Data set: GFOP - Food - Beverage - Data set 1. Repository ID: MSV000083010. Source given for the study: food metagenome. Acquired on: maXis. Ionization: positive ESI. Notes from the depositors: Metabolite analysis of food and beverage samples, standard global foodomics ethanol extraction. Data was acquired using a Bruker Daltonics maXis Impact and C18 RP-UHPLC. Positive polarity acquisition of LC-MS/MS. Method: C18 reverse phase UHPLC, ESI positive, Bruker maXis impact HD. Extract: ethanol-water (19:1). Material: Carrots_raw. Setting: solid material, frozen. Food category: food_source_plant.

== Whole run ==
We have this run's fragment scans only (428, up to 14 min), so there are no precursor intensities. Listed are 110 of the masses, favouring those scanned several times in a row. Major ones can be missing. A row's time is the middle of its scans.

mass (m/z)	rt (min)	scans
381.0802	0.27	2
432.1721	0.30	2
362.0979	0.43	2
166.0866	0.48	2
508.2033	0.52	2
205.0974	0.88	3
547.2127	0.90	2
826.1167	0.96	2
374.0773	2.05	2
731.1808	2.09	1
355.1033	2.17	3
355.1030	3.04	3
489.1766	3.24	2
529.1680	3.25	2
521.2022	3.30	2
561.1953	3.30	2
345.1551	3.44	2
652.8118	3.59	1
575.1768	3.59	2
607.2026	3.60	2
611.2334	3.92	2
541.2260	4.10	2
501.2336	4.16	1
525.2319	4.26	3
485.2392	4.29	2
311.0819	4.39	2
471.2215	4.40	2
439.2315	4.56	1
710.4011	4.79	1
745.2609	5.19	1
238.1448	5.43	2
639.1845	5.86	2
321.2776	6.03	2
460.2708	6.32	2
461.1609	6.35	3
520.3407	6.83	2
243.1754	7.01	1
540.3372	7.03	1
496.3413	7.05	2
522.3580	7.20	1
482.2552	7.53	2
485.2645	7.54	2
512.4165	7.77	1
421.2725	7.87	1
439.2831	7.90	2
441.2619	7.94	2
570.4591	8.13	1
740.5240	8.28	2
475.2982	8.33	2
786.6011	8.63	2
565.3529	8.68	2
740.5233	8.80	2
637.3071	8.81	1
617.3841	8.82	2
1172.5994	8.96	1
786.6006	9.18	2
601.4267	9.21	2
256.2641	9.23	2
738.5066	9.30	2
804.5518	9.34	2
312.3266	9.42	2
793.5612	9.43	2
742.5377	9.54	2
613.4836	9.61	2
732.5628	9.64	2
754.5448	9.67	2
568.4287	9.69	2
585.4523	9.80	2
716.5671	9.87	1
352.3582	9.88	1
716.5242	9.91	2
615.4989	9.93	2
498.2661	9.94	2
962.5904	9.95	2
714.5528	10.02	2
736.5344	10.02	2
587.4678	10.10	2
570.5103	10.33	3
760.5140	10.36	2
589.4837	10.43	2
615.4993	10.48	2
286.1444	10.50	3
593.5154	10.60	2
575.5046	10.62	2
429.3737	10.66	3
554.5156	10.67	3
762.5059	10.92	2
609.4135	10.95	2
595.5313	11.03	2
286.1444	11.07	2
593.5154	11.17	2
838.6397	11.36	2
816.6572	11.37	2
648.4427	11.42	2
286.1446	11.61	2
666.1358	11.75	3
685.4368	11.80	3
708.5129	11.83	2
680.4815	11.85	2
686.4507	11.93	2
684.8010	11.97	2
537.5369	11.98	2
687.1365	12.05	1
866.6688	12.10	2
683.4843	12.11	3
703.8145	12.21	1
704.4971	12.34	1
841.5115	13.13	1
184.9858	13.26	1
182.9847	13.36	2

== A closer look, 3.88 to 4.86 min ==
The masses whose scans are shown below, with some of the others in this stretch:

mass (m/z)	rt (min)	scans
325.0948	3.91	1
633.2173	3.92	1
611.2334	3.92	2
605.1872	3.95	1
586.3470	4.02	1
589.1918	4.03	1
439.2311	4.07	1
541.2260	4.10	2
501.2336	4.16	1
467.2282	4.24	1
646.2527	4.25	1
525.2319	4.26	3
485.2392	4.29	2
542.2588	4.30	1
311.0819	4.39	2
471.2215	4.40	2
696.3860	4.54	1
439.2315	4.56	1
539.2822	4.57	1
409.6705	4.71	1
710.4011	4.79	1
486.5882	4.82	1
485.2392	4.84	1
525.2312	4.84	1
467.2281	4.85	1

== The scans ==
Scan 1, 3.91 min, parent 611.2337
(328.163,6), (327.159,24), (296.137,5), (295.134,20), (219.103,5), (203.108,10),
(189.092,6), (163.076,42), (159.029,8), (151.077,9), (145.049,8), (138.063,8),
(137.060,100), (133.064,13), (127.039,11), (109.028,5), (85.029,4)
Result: Fragments: 327.159 C20H23O4+, 163.076 C10H11O2+, 137.060 C8H9O2+. Ion C29H39O14+, likely [M+H]+ of C29H38O14; structure open.
Ranked candidates for C29H38O14 [M+H]+: COc1cc(CC(CO)C(COC2OC(COC(=O)CC(=O)O)C(O)C(O)C2O)Cc2ccc(O)c(OC)c2)ccc1O (in silico), p=18%; something else, p=82%

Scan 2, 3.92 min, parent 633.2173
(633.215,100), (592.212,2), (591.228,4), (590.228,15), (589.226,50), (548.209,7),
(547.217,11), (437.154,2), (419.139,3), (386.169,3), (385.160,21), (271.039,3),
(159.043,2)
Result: Elutes with scan 1, and the two masses fit one molecule, C29H38O14, as [M+H]+ there and [M+Na]+ here. That would make the ion C29H38NaO14+.
Ranked candidates for C29H38O14 [M+Na]+: COc1cc(CC(CO)C(CO)Cc2ccc(OC3OC(COC(=O)CC(=O)O)C(O)C(O)C3O)c(OC)c2)ccc1O (in silico), p=12%; something else, p=88%

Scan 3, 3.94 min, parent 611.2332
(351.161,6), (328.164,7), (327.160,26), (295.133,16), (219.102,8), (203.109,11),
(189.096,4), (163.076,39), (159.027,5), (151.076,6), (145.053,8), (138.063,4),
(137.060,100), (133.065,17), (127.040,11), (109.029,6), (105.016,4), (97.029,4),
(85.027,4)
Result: Assigned ions: 327.160 C20H23O4+, 295.133 C19H19O3+, 219.102 C13H15O3+, 163.076 C10H11O2+, 137.060 C8H9O2+, 133.065 C9H9O+. Ion C29H39O14+, likely [M+H]+ of C29H38O14; structure open. Likely class: Lignan glycosides.
Ranked candidates for C29H38O14 [M+H]+: COc1cc(CC(CO)C(COC2OC(COC(=O)CC(=O)O)C(O)C(O)C2O)Cc2ccc(O)c(OC)c2)ccc1O (in silico), p=18%; something else, p=82%

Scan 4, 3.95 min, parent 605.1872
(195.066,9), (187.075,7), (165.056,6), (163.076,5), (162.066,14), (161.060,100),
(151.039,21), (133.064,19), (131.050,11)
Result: Best ion formula, uncertain: C29H33O14+.

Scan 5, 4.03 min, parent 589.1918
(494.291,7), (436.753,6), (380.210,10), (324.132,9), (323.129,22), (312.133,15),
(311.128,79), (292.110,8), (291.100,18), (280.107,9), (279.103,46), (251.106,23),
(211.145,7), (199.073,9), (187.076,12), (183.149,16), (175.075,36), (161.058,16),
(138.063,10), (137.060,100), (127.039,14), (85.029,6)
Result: Best ion formula, uncertain: C29H33O13+.

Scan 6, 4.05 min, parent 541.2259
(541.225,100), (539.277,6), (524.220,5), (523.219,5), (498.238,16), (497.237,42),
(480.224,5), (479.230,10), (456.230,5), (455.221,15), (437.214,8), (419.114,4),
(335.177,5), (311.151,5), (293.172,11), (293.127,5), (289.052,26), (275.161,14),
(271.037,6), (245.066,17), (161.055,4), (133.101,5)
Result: Fragments with one fitting formula: 133.101 C10H13+. Candidate ion formulas, none certain: C28H31F2N4O5+, score 0.22.

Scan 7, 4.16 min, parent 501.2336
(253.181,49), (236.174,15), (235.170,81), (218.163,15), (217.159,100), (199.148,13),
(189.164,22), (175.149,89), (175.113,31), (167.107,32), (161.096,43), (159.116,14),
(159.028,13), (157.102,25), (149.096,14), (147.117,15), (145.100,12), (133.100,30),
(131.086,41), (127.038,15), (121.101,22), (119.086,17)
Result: Best ion formula, uncertain: C24H37O11+. Likely class: Prenol lipids.

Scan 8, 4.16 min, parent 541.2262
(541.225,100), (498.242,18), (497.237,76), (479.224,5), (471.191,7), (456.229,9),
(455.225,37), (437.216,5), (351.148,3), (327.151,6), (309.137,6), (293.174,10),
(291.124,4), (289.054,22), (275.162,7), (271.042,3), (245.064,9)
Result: Ion C24H38NaO12+, likely [M+Na]+ of C24H38O12; structure open.

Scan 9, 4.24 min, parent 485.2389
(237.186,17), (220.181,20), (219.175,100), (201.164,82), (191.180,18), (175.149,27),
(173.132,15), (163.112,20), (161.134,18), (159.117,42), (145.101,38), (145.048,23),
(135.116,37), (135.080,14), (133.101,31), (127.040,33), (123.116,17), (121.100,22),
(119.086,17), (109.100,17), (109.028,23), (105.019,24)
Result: Composition C24H37O10+; not identified further.

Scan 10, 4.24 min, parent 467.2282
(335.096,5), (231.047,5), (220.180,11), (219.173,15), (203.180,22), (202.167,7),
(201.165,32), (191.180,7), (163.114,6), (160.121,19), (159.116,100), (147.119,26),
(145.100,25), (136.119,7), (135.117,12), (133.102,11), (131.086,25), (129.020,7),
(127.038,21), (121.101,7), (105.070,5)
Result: Composition C24H35O9+; not identified further. Another ion of the same compound would help confirm this.

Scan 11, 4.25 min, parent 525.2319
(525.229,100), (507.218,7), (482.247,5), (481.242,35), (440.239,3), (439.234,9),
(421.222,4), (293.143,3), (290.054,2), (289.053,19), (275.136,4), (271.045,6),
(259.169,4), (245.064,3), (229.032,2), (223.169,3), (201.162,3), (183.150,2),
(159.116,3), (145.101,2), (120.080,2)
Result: Peaks explained: 507.218 C24H36NaO10+, 481.242 C23H38NaO9+, 439.234 C23H35O8+, 289.053 C9H14NaO9+. Ion C24H38NaO11+, likely [M+Na]+ of C24H38O11; structure open.

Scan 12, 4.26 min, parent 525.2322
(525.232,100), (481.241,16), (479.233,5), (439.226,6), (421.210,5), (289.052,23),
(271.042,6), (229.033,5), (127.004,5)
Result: Precursor loses CO2 to 481.241. Ion C24H38NaO11+, likely [M+Na]+ of C24H38O11; structure open. A better scan would help confirm this.

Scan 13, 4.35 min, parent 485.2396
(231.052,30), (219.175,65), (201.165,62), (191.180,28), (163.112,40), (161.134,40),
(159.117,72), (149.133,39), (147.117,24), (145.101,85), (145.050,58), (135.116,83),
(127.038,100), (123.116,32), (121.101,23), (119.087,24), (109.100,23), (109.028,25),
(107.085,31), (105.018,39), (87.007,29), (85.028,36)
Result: Precursor loses C12H20O10 to 161.134. Best ion formula, uncertain: C24H37O10+. Likely class: Prenol lipids.

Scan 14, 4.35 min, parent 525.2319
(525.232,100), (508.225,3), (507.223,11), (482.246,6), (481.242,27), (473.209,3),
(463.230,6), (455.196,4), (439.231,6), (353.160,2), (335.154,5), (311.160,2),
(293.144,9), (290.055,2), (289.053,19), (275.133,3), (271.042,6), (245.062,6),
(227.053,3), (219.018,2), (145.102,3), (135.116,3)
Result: Assigned product ions: 481.242 C23H38NaO9+, 289.053 C9H14NaO9+, 271.042 C9H12NaO8+. Composition C24H38NaO11+; not identified further.

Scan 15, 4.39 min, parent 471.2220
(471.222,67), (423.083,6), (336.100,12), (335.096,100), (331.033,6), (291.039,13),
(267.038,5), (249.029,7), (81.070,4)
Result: Ion C21H36NaO10+, likely [M+Na]+ of C21H36O10; structure open.

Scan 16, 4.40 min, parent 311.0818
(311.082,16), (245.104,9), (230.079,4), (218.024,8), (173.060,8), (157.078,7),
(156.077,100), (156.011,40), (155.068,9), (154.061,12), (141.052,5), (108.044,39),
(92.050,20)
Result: Peaks explained: 156.077 C6H10N3O2+, 156.011 C6H6NO2S+, 108.044 C6H6NO+, 92.050 C6H6N+. [M+H]+ of C12H14N4O4S, probably Sulfadimethoxine, COc1cc(NS(=O)(=O)c2ccc(N)cc2)nc(OC)n1. Likely class: Benzene and substituted derivatives.
Ranked candidates for C12H14N4O4S [M+H]+: Sulfadimethoxine, COc1cc(NS(=O)(=O)c2ccc(N)cc2)nc(OC)n1, p=79%; sulphamoprine, COc1cc(OC)nc(NS(=O)(=O)c2ccc(N)cc2)n1, p=9%; Sulfadoxine, COc1ncnc(NS(=O)(=O)c2ccc(N)cc2)c1OC, p=5%; something else, p=7%

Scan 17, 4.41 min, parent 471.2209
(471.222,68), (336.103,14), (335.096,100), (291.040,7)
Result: Ion C21H36NaO10+, likely [M+Na]+ of C21H36O10; structure open.

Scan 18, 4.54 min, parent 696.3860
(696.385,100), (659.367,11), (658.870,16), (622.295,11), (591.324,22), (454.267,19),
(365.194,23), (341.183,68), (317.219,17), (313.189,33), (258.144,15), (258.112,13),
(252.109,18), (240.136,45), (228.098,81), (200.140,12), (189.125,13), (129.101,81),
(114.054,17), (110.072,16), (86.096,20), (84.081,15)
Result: Fragments with one fitting formula: 114.054 C5H8NO2+, 86.096 C5H12N+, 84.081 C5H10N+.

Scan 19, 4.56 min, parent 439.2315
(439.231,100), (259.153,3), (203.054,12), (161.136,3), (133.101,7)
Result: Best ion formula, uncertain: C21H36NaO8+. A better scan would help confirm this.

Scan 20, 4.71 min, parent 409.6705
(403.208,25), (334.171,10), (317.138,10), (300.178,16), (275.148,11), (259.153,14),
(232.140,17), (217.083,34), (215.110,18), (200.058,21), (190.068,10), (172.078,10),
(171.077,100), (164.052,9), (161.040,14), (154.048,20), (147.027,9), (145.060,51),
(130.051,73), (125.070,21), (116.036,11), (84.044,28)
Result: Fragments with one fitting formula: 171.077 C7H11N2O3+, 145.060 C5H9N2O3+, 130.051 C5H8NO3+, 84.044 C4H6NO+.

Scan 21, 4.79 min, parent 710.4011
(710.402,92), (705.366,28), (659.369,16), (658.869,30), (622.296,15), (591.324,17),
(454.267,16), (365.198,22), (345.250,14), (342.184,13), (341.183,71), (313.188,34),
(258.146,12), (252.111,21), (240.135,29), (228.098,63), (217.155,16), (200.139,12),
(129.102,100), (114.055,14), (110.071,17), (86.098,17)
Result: Fragments with one fitting formula: 129.102 C6H13N2O+, 114.055 C5H8NO2+, 110.071 C5H8N3+.

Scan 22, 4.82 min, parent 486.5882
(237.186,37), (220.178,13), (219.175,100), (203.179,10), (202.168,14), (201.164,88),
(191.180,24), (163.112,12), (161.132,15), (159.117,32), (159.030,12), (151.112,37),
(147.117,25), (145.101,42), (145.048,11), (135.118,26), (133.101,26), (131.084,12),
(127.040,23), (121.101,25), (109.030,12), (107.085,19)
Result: Fragments with one fitting formula: 159.117 C12H15+, 151.112 C10H15O+, 145.101 C11H13+, 133.101 C10H13+, 121.101 C9H13+.

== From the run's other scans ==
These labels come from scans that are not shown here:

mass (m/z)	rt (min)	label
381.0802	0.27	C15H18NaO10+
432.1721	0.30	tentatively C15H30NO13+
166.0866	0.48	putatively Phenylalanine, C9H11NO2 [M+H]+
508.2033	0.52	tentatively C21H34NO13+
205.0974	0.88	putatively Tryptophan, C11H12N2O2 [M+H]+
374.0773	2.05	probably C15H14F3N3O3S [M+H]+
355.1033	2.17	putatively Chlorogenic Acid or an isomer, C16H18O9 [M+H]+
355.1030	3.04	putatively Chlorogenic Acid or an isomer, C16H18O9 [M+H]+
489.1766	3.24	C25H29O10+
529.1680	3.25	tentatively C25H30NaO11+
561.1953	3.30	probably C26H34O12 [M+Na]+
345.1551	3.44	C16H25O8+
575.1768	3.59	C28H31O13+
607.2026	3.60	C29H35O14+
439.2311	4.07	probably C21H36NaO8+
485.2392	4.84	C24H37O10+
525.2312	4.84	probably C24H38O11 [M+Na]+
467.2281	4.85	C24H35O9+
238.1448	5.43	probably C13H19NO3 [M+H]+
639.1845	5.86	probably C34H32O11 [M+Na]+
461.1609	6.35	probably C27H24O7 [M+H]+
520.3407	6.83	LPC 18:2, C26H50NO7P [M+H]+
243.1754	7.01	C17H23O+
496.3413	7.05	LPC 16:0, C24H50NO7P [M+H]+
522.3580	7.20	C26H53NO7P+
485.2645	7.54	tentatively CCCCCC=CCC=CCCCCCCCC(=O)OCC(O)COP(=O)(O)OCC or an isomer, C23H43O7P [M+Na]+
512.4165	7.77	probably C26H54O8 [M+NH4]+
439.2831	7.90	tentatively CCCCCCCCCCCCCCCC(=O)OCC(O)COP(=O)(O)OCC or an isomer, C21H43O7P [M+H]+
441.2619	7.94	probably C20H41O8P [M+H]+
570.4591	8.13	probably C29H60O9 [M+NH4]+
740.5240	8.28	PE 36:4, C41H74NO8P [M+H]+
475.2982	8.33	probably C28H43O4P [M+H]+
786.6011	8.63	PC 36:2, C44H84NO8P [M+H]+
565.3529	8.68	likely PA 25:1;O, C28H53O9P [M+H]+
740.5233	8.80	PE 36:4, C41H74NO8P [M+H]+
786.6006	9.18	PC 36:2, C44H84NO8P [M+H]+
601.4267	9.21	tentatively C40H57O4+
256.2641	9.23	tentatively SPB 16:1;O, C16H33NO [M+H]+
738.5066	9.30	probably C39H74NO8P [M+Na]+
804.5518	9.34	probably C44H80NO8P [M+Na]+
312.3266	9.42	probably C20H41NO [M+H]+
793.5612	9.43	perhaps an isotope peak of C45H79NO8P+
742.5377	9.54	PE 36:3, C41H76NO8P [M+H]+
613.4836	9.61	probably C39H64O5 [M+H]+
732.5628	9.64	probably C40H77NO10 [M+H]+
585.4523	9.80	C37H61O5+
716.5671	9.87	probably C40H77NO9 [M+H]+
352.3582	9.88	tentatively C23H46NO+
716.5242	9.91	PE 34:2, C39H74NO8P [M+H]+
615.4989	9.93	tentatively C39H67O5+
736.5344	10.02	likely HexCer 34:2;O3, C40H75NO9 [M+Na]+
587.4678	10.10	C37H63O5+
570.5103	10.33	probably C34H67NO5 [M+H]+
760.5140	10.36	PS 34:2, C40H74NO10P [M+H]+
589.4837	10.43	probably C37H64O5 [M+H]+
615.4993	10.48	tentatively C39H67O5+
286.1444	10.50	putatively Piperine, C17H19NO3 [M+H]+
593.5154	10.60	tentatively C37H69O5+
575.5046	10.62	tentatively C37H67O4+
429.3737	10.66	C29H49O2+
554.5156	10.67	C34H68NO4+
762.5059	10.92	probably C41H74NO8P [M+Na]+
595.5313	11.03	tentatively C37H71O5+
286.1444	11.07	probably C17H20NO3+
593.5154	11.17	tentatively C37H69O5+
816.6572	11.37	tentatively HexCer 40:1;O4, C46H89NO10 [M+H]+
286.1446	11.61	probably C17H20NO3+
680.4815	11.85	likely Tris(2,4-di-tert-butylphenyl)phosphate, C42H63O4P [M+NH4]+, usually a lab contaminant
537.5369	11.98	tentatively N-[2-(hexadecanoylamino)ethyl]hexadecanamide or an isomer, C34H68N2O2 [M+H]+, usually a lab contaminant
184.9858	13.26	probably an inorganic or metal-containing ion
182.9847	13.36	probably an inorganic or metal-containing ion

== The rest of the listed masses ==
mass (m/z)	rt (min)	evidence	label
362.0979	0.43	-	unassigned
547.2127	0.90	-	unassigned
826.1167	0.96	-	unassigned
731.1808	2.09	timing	probably [2M+Na]+ of the molecule that gives 355.1033 (putatively Chlorogenic Acid or an isomer)
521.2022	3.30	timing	probably [M+H-H2O]+ of the molecule that gives 561.1953 (C26H34O12)
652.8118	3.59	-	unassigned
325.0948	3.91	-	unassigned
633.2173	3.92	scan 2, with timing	probably [M+Na]+ of the molecule that gives 611.2334 (C29H38O14)
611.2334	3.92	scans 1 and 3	probably C29H38O14 [M+H]+
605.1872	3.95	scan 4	tentatively C29H33O14+
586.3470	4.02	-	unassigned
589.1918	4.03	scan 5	tentatively C29H33O13+
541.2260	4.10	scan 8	probably C24H38O12 [M+Na]+
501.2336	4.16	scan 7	tentatively C24H37O11+
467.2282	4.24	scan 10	probably C24H35O9+
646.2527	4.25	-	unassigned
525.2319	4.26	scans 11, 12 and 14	probably C24H38O11 [M+Na]+
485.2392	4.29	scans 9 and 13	C24H37O10+
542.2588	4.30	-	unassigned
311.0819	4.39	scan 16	likely Sulfadimethoxine, C12H14N4O4S [M+H]+, often an added standard
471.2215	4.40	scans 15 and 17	probably C21H36O10 [M+Na]+
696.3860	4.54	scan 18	unassigned
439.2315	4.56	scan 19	tentatively C21H36NaO8+
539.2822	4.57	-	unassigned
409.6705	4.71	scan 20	unassigned
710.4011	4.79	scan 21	unassigned
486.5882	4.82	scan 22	unassigned
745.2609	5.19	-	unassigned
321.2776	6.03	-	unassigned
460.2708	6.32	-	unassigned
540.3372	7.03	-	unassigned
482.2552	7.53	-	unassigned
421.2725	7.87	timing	probably [M+H-H2O]+ of the molecule that gives 439.2831 (tentatively CCCCCCCCCCCCCCCC(=O)OCC(O)COP(=O)(O)OCC or an isomer)
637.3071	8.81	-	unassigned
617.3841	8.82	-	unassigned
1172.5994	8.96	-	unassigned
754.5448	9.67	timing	probably [M+Na]+ of the molecule that gives 732.5628 (C40H77NO10)
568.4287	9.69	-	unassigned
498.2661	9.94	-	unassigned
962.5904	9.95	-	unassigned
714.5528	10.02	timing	probably [M+H]+ of the molecule that gives 736.5344 (likely HexCer 34:2;O3)
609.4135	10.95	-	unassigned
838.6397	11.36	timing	probably [M+Na]+ of the molecule that gives 816.6572 (tentatively HexCer 40:1;O4)
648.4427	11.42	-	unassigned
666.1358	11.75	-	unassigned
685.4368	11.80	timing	probably [M+Na]+ of the molecule that gives 680.4815 (likely Tris(2,4-di-tert-butylphenyl)phosphate), usually a lab contaminant
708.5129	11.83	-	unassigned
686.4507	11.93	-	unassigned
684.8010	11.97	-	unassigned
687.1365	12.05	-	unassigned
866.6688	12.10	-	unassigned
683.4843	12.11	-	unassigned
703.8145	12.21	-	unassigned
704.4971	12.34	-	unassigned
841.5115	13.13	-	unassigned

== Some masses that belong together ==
- At 2.17 min, 2 masses probably come from one molecule, putatively Chlorogenic Acid or an isomer (C16H18O9): 355.1033 [M+H]+ and 731.1808 [2M+Na]+.
- At 3.30 min, 2 masses probably come from one molecule, C26H34O12: 561.1953 [M+Na]+ and 521.2022 [M+H-H2O]+.
- At 3.92 min, 2 masses probably come from one molecule, C29H38O14: 611.2334 [M+H]+ and 633.2173 [M+Na]+.
- At 7.90 min, 2 masses probably come from one molecule, tentatively CCCCCCCCCCCCCCCC(=O)OCC(O)COP(=O)(O)OCC or an isomer (C21H43O7P): 439.2831 [M+H]+ and 421.2725 [M+H-H2O]+.
- At 9.64 min, 2 masses probably come from one molecule, C40H77NO10: 732.5628 [M+H]+ and 754.5448 [M+Na]+.
- At 10.02 min, 2 masses probably come from one molecule, likely HexCer 34:2;O3 (C40H75NO9): 736.5344 [M+Na]+ and 714.5528 [M+H]+.
- At 11.37 min, 2 masses probably come from one molecule, tentatively HexCer 40:1;O4 (C46H89NO10): 816.6572 [M+H]+ and 838.6397 [M+Na]+.
- At 11.85 min, 2 masses probably come from one molecule, likely Tris(2,4-di-tert-butylphenyl)phosphate (C42H63O4P), usually a lab contaminant: 680.4815 [M+NH4]+ and 685.4368 [M+Na]+.